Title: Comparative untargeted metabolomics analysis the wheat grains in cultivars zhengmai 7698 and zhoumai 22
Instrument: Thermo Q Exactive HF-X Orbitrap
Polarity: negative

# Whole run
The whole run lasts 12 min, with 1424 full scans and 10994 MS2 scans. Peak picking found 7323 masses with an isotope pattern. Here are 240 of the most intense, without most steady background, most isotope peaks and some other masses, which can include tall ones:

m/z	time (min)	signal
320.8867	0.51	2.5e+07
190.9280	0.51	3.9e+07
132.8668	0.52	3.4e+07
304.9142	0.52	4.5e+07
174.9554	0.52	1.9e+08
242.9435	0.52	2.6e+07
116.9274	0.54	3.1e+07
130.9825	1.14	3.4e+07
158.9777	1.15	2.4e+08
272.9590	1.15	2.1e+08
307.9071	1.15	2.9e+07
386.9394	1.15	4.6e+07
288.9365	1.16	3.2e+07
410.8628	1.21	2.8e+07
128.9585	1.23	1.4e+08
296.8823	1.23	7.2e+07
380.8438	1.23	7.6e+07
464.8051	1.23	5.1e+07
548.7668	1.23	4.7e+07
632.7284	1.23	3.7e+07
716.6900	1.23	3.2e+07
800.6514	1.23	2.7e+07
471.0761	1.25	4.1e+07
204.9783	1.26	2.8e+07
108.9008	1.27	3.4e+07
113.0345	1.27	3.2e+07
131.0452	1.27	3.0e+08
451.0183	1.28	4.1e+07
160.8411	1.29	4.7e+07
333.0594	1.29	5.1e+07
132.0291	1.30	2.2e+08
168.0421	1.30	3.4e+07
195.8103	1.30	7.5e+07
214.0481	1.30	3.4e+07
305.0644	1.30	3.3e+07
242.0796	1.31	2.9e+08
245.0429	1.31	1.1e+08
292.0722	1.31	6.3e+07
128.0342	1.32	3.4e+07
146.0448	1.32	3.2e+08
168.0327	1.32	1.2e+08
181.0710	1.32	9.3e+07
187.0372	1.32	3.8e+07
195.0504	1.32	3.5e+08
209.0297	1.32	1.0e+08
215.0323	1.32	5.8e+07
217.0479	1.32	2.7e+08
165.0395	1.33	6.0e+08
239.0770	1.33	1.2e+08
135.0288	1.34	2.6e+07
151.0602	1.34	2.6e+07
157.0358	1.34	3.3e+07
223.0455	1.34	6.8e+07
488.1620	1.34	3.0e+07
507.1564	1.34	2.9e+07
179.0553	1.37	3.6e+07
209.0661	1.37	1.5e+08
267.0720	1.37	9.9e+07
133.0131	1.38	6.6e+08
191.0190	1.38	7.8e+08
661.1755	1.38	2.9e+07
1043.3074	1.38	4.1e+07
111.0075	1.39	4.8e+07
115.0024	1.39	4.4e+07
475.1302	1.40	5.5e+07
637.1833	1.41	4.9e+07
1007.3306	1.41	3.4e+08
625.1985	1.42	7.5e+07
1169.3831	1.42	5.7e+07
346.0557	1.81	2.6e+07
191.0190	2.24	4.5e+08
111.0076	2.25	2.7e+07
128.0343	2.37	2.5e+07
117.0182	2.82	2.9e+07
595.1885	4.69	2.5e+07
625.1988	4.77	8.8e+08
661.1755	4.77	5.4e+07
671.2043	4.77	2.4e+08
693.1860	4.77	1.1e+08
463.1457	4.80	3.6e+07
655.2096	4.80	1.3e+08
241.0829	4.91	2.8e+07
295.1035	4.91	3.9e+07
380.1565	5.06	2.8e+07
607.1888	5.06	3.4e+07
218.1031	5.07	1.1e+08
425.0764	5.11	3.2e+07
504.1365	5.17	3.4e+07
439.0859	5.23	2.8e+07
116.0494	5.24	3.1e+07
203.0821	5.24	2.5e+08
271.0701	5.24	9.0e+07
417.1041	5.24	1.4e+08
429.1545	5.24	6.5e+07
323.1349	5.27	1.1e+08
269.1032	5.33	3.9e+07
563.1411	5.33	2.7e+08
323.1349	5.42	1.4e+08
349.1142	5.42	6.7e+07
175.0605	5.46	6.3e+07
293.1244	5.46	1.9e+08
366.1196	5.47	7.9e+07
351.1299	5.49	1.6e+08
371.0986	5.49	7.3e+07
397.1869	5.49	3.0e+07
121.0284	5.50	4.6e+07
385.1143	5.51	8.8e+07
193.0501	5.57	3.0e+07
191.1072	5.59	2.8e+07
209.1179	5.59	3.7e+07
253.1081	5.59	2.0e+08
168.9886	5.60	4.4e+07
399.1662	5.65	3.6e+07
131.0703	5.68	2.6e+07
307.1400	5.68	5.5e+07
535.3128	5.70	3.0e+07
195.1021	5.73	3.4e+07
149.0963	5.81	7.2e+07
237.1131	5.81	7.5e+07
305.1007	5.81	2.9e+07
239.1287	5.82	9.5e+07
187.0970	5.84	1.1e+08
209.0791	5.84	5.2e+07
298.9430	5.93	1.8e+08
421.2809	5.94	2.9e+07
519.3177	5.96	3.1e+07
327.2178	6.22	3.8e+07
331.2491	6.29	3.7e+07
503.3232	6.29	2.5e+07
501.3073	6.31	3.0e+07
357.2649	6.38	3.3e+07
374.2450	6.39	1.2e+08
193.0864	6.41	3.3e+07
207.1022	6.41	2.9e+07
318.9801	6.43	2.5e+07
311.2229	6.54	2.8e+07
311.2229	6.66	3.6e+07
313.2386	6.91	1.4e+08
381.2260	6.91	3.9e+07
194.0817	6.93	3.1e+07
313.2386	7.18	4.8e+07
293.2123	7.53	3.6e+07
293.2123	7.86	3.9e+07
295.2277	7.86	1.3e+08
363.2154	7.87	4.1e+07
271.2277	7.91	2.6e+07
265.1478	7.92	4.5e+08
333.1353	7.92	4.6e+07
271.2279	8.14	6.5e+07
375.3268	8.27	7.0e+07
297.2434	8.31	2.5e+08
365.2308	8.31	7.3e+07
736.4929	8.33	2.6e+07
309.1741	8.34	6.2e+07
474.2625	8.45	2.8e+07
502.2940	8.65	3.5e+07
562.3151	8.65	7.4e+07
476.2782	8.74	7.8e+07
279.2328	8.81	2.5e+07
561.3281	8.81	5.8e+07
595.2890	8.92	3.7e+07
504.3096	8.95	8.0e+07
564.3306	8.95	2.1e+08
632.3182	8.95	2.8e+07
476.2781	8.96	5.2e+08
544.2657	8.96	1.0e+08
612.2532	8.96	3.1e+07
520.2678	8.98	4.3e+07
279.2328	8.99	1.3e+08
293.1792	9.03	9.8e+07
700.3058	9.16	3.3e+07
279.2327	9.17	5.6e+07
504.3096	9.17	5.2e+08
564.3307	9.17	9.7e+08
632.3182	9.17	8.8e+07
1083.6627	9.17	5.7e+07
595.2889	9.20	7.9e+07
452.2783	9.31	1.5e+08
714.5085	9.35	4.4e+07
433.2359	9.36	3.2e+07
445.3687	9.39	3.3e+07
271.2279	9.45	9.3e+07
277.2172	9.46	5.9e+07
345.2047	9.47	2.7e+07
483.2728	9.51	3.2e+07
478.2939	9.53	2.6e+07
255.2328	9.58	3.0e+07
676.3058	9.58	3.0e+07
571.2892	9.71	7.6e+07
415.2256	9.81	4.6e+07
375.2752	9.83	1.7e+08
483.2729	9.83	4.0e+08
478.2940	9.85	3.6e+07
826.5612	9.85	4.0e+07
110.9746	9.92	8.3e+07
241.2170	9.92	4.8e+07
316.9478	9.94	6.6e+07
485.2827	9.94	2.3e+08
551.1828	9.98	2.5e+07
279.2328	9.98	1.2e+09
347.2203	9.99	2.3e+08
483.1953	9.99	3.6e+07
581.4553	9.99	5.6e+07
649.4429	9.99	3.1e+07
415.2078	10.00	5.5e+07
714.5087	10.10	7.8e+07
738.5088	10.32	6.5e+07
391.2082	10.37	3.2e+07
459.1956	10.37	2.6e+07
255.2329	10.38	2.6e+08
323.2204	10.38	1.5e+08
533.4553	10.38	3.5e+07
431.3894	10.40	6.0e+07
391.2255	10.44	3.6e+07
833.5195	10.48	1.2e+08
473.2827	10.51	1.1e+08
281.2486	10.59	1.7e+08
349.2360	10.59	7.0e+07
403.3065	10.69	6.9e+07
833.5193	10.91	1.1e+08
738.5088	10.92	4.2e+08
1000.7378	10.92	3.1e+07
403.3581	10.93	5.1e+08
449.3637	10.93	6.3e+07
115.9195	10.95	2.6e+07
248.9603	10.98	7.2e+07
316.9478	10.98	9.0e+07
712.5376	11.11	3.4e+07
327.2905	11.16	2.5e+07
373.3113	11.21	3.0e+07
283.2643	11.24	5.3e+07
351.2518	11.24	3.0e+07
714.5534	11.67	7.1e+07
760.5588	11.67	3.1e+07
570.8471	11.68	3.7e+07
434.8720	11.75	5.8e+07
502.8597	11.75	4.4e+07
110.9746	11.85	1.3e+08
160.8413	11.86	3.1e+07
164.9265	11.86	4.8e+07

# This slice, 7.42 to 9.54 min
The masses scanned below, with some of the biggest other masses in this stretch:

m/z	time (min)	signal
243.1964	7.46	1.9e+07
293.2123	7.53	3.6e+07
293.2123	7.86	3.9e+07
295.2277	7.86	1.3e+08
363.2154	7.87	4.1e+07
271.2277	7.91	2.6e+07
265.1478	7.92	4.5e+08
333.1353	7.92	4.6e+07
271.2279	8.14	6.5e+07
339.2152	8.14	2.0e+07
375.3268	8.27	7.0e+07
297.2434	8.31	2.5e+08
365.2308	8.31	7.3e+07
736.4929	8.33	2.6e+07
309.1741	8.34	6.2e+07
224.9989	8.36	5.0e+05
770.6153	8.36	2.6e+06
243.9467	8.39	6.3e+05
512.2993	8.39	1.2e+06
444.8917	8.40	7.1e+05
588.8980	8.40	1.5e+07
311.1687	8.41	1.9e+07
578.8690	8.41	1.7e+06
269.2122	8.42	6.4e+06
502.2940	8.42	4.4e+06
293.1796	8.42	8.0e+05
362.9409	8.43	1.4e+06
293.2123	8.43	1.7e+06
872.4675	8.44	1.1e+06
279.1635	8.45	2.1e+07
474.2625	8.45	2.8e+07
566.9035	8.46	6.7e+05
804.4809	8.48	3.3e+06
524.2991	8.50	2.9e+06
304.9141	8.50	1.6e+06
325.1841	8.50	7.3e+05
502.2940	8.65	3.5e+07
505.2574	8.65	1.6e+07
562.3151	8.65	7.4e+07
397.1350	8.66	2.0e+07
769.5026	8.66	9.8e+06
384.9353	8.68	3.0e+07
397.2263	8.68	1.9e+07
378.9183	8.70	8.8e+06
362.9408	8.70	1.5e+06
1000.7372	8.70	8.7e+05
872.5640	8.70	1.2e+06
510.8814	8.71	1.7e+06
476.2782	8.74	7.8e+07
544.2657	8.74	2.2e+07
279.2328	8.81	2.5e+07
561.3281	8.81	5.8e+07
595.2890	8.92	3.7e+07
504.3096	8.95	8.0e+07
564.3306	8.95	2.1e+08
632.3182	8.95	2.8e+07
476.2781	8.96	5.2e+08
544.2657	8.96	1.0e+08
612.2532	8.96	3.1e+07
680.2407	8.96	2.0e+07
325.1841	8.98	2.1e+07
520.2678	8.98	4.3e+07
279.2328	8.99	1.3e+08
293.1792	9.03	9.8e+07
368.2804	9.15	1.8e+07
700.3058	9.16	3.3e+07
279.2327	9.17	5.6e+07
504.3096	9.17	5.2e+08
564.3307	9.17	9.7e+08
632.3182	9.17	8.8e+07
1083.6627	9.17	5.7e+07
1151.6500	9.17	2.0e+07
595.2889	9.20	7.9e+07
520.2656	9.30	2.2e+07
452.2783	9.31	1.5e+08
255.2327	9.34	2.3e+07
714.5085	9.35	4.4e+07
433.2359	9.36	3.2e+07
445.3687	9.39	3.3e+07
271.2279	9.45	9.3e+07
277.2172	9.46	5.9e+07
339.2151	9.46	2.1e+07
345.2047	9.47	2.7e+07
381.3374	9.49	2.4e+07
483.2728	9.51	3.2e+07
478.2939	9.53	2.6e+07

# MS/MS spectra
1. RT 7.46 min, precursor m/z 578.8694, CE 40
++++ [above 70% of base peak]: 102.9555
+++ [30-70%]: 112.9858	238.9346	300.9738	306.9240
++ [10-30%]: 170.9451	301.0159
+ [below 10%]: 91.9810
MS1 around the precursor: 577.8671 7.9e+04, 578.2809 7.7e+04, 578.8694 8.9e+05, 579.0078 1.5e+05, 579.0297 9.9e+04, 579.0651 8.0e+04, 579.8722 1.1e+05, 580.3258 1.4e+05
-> Reads as inorganic or metal-containing ion.

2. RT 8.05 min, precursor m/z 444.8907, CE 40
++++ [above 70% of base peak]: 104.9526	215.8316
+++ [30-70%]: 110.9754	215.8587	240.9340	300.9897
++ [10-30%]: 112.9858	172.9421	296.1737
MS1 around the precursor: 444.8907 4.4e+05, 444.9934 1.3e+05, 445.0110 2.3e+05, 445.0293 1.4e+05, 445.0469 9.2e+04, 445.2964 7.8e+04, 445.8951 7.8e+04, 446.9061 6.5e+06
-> Reads as inorganic or metal-containing ion. The spectrum may be mixed.

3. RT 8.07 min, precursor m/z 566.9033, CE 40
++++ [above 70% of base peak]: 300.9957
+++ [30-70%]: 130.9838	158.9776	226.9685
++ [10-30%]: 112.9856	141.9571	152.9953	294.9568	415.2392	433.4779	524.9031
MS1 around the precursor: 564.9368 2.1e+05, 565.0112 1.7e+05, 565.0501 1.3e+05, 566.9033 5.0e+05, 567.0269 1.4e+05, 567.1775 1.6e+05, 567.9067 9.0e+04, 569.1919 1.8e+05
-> Reads as inorganic or metal-containing ion. This scan alone may not settle the call.

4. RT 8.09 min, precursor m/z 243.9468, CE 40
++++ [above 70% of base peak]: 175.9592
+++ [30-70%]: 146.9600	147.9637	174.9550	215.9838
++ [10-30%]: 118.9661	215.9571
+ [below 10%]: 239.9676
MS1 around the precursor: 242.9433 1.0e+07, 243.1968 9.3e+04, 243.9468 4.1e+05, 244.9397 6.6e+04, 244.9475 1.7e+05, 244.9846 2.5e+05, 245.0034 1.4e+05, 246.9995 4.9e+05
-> Reads as inorganic or metal-containing ion.

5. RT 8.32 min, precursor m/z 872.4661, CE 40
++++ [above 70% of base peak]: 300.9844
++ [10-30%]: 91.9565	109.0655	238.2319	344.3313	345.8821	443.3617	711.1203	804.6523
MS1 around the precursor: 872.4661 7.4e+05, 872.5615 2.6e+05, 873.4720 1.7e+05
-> Tentatively midecamycin, CCC(=O)OC1CC(=O)OC(C)CC=CC=CC(O)C(C)CC(CC=O)C(OC2OC(C)C(OC3CC(C)(O)C(OC(=O)CC)C(C)O3)C(N(C)C)C2O)C1OC or a related isomer (C41H67NO15, [M+CH3COO]-).
Annotated peaks:
- 109.0655 C7H9O-
- 344.3313 C24H42N-

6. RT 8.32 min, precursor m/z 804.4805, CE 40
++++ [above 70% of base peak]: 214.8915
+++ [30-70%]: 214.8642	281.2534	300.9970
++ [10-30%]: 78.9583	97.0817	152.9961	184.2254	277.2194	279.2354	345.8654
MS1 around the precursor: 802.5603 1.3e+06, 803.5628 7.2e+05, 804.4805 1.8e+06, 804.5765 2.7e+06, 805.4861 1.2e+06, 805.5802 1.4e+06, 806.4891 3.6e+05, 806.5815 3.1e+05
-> Tentative composition C44H71NO10P-. Much of the strong signal is not assigned to this ion. The spectrum may be mixed.

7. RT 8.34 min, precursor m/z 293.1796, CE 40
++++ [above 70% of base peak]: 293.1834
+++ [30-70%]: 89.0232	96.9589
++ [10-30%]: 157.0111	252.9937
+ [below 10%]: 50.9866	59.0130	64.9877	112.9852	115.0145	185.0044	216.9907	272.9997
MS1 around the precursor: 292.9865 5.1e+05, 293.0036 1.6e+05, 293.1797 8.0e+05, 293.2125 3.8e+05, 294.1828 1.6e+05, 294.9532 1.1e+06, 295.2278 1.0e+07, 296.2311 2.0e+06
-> Ranked ion formulas (unconfirmed): C14H29O4S-, score 0.46. The spectrum may be mixed.

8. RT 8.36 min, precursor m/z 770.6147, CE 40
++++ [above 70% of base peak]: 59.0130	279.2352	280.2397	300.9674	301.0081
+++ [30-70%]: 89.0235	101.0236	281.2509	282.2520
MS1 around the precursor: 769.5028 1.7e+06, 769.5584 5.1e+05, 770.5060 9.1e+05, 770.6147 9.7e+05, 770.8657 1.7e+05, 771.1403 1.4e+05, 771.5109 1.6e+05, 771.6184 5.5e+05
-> Tentative composition C44H84NO9-. The spectrum may be mixed.

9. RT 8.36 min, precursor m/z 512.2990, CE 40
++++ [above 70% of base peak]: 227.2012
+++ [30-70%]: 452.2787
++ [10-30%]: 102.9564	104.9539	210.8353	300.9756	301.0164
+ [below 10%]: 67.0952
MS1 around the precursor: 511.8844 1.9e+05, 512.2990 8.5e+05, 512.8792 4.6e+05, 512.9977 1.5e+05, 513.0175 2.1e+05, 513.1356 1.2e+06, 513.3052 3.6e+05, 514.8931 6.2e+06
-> Ion formula C23H47NO9P-; adduct and structure open. This scan alone may not settle the call. The spectrum may be mixed.

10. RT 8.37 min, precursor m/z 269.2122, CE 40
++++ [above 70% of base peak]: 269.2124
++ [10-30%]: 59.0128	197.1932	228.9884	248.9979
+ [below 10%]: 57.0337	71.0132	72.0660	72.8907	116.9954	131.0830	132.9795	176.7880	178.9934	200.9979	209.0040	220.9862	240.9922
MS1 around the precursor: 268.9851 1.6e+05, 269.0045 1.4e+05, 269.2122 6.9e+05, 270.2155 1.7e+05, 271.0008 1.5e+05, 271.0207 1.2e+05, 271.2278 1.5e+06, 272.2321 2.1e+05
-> Not annotated.

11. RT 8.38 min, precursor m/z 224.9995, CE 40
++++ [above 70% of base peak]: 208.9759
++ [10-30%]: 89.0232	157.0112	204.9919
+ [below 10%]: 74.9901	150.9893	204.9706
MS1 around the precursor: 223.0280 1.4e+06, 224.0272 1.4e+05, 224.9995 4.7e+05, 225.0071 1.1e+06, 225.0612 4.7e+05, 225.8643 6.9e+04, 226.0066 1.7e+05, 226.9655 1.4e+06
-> Unassigned. The spectrum may be mixed.

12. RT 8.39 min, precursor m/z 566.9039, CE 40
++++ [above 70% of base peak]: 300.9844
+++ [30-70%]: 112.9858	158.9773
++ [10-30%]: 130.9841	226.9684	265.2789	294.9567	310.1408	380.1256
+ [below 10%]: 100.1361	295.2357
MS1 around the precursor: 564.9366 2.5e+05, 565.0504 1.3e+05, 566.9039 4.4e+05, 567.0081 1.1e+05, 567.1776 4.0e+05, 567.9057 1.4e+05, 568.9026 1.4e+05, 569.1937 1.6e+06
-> Reads as inorganic or metal-containing ion. This scan alone may not settle the call. The spectrum may be mixed.

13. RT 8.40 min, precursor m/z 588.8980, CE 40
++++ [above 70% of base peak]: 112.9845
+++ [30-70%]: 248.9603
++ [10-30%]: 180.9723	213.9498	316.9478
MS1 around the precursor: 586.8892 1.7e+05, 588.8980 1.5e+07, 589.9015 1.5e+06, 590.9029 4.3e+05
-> Reads as inorganic or metal-containing ion.

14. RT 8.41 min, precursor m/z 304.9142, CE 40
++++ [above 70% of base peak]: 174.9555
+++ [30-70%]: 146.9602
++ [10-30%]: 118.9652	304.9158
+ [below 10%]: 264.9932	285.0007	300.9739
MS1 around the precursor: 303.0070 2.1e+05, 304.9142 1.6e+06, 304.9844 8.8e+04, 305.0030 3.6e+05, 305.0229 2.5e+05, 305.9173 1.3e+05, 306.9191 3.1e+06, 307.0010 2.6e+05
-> Reads as inorganic or metal-containing ion.

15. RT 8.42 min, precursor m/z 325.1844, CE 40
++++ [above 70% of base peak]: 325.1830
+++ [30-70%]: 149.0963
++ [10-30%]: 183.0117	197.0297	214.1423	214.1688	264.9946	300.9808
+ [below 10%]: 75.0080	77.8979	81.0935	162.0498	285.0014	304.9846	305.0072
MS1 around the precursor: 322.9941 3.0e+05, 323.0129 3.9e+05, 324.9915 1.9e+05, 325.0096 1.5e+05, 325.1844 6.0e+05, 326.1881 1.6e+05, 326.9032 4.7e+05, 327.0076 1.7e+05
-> Ion formula C18H29O3S-; adduct and structure open. This scan alone may not settle the call.

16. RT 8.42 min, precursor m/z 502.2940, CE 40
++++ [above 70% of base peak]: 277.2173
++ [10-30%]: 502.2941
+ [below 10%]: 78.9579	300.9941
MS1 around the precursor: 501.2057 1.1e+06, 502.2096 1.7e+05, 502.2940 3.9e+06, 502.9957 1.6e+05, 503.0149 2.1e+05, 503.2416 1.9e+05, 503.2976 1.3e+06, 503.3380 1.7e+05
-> Tentative composition C25H45NO7P-. Another ion of the same compound would help confirm this.

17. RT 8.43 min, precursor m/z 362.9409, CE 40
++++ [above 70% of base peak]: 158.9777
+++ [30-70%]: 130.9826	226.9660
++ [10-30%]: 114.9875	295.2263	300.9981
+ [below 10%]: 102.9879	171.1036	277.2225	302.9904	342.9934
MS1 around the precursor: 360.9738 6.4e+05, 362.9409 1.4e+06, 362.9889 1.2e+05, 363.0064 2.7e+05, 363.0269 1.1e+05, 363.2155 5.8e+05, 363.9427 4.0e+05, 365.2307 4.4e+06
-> Reads as inorganic or metal-containing ion.

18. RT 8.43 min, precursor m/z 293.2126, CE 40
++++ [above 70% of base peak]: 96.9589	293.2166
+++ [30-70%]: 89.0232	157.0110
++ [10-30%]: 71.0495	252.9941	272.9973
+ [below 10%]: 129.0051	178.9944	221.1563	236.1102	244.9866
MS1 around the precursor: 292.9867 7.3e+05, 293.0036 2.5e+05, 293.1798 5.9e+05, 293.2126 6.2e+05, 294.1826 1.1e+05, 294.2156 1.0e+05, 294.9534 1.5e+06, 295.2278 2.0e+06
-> Unassigned. The spectrum may be mixed.

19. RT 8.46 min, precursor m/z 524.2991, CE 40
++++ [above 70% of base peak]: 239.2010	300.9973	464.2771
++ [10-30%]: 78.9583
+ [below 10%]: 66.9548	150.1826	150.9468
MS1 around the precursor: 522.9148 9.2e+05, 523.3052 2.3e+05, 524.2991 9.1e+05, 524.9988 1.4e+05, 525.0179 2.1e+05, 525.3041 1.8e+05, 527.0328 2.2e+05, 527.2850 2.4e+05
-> Fragments are those of a lysophosphatidylcholine. Mass fits LPC 15:1, C23H46NO7P, as [M+HCOO]-.
Annotated peaks:
- 78.9583 O3P-

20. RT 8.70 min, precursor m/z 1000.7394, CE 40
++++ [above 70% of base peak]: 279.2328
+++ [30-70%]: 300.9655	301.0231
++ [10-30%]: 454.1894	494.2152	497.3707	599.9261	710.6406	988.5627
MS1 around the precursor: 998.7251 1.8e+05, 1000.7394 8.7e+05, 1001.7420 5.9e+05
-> Tentative composition C59H103NO9P-. This scan alone may not settle the call.

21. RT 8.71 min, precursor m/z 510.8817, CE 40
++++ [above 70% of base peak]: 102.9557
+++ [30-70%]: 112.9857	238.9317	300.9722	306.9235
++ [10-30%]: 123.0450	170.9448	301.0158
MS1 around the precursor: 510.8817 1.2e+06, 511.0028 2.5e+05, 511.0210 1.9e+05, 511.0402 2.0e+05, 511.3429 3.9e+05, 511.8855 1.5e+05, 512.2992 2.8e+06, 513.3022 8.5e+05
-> Reads as inorganic or metal-containing ion.

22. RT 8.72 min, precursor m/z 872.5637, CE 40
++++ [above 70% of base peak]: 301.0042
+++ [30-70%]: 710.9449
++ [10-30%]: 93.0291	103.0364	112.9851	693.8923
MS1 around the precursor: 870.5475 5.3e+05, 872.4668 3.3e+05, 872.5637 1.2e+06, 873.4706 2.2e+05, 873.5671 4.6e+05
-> Tentative composition C44H84NNaO12P-. Another ion of the same compound would help confirm this.

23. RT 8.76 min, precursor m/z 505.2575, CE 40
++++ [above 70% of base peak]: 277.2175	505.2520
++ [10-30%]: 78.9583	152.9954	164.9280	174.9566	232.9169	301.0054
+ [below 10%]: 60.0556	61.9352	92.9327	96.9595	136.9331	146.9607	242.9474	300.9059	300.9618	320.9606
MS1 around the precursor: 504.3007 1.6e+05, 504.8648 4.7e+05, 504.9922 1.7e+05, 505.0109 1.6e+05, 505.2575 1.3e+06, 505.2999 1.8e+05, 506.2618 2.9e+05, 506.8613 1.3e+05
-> Ion formula C24H42O9P-; adduct and structure open.

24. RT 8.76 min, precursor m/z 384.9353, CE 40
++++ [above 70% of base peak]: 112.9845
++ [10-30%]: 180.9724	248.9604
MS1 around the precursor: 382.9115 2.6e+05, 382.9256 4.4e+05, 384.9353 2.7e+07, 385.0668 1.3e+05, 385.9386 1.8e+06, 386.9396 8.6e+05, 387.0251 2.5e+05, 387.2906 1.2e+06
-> Probably not a sample metabolite as such: salt cluster ion, C6O6F9Na2-.

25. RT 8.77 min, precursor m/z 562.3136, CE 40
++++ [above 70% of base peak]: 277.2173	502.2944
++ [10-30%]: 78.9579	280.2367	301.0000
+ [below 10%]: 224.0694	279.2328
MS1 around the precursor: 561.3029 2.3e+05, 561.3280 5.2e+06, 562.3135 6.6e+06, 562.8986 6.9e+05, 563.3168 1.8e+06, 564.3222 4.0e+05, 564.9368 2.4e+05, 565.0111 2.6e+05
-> Tentative composition C27H49NO9P-. This scan alone may not settle the call.

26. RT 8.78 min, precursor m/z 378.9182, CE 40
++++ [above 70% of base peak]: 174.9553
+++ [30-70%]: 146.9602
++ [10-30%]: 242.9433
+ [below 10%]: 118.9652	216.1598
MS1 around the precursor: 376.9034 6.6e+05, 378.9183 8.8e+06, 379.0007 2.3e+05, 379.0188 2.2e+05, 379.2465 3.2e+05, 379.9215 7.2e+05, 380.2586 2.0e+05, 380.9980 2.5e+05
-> Reads as inorganic or metal-containing ion.

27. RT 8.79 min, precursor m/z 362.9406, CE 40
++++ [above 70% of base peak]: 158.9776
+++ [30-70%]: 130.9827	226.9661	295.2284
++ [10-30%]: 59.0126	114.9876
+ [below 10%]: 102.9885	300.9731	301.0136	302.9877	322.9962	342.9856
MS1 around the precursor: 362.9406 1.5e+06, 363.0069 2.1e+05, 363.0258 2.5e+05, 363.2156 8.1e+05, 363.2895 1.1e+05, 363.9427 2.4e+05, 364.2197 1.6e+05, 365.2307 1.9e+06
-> Reads as inorganic or metal-containing ion.

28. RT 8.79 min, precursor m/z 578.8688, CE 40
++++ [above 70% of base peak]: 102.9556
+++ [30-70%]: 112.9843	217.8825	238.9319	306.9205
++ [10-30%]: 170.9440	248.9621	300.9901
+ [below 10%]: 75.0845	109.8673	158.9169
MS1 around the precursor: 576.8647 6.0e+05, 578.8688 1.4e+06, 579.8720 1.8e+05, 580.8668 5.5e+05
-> Reads as inorganic or metal-containing ion.

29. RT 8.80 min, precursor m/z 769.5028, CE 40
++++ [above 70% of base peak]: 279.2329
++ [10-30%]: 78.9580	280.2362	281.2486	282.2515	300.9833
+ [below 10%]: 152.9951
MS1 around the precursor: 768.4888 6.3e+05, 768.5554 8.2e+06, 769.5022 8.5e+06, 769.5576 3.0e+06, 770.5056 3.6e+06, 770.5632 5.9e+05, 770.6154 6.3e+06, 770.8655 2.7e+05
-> The fragments point to phosphatidylglycerol (or its isomer BMP): PG 18:2_18:2, C42H75O10P, [M-H]-. Double-bond positions are not determined.
Annotated peaks:
- 78.9580 O3P-
- 152.9951 C3H6O5P-

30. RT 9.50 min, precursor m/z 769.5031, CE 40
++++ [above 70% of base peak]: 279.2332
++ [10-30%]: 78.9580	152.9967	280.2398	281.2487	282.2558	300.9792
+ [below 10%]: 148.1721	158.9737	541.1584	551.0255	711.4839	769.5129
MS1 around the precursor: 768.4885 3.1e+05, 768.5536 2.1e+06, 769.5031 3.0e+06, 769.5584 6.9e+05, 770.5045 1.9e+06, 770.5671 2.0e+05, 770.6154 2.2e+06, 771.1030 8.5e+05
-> Tentative composition C42H74O10P-. This scan alone may not settle the call.

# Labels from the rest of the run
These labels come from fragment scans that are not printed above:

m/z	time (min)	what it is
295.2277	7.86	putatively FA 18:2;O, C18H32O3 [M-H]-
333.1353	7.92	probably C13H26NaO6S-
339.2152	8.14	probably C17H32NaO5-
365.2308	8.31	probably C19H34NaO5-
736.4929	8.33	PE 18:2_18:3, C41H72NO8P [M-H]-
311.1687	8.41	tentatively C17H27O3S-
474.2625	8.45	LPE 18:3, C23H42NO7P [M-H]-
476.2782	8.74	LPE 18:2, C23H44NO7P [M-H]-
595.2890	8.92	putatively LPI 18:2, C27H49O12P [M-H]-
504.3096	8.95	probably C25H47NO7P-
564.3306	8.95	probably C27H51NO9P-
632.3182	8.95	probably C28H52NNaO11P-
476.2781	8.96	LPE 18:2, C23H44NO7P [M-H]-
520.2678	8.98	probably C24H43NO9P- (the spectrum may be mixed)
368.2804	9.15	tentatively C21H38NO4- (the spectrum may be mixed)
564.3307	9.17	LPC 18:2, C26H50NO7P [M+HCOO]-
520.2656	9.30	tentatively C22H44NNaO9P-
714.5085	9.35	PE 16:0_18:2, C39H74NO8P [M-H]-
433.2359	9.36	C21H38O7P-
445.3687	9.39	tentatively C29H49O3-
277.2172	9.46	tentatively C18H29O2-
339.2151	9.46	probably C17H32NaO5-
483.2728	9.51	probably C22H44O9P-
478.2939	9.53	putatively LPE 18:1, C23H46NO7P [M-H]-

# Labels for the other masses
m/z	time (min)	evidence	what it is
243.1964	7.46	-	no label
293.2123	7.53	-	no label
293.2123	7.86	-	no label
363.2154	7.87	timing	probably [M-H+HCOONa]- of the molecule that gives 295.2277 (putatively FA 18:2;O)
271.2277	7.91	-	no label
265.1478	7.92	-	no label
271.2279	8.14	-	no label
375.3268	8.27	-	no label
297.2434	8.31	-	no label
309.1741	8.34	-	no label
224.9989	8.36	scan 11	no label
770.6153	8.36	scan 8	tentatively C44H84NO9- (the spectrum may be mixed)
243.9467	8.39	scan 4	probably an inorganic or metal-containing ion
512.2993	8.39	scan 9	probably C23H47NO9P- (the spectrum may be mixed)
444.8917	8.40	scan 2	probably an inorganic or metal-containing ion
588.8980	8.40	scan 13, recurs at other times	probably an inorganic or metal-containing ion (perhaps background, or a peak's tail)
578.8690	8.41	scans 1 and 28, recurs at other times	probably an inorganic or metal-containing ion (perhaps background, or a peak's tail)
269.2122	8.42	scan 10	no label
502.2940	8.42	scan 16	tentatively C25H45NO7P-
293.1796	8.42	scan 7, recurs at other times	no label (perhaps background, or a peak's tail)
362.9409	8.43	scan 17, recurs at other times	probably an inorganic or metal-containing ion (perhaps background, or a peak's tail)
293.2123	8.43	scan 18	no label
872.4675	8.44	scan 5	tentatively midecamycin or an isomer, C41H67NO15 [M+CH3COO]-
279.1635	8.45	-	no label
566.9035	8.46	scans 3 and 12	probably an inorganic or metal-containing ion
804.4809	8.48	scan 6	tentatively C44H71NO10P- (the spectrum may be mixed)
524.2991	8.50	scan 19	LPC 15:1, C23H46NO7P [M+HCOO]-
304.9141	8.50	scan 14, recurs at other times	probably an inorganic or metal-containing ion (perhaps background, or a peak's tail)
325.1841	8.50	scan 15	probably C18H29O3S-
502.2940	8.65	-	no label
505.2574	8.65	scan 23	probably C24H42O9P-
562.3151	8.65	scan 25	tentatively C27H49NO9P-
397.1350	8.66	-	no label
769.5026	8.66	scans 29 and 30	PG 18:2_18:2 or its isomer BMP, C42H75O10P [M-H]-
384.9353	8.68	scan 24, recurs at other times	probably a salt cluster ion (perhaps background, or a peak's tail)
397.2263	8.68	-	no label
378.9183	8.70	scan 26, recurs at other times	probably an inorganic or metal-containing ion (perhaps background, or a peak's tail)
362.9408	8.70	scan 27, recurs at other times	probably an inorganic or metal-containing ion (perhaps background, or a peak's tail)
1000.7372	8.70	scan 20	tentatively C59H103NO9P-
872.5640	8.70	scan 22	tentatively C44H84NNaO12P-
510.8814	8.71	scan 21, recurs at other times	probably an inorganic or metal-containing ion (perhaps background, or a peak's tail)
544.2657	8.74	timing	probably [M-H+HCOONa]- of the molecule that gives 476.2782 (LPE 18:2)
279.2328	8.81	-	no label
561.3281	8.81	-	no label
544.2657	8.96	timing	probably [M-H+HCOONa]- of the molecule that gives 476.2781 (LPE 18:2)
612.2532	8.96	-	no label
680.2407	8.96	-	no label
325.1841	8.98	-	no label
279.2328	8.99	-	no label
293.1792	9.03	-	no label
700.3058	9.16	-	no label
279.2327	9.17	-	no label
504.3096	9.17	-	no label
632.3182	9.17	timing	probably [M+HCOO+HCOONa]- of the molecule that gives 564.3307 (LPC 18:2)
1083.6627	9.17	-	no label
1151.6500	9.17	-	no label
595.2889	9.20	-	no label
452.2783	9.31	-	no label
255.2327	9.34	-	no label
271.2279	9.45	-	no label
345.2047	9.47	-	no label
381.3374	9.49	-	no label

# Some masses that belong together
- At 7.86 min, 2 masses probably come from one molecule, putatively FA 18:2;O (C18H32O3): 295.2277 [M-H]- and 363.2154 [M-H+HCOONa]-.
- At 8.74 min, 2 masses probably come from one molecule, LPE 18:2 (C23H44NO7P): 476.2782 [M-H]- and 544.2657 [M-H+HCOONa]-.
- At 8.96 min, 2 masses probably come from one molecule, LPE 18:2 (C23H44NO7P): 476.2781 [M-H]- and 544.2657 [M-H+HCOONa]-.
- At 9.17 min, 2 masses probably come from one molecule, LPC 18:2 (C26H50NO7P): 564.3307 [M+HCOO]- and 632.3182 [M+HCOO+HCOONa]-.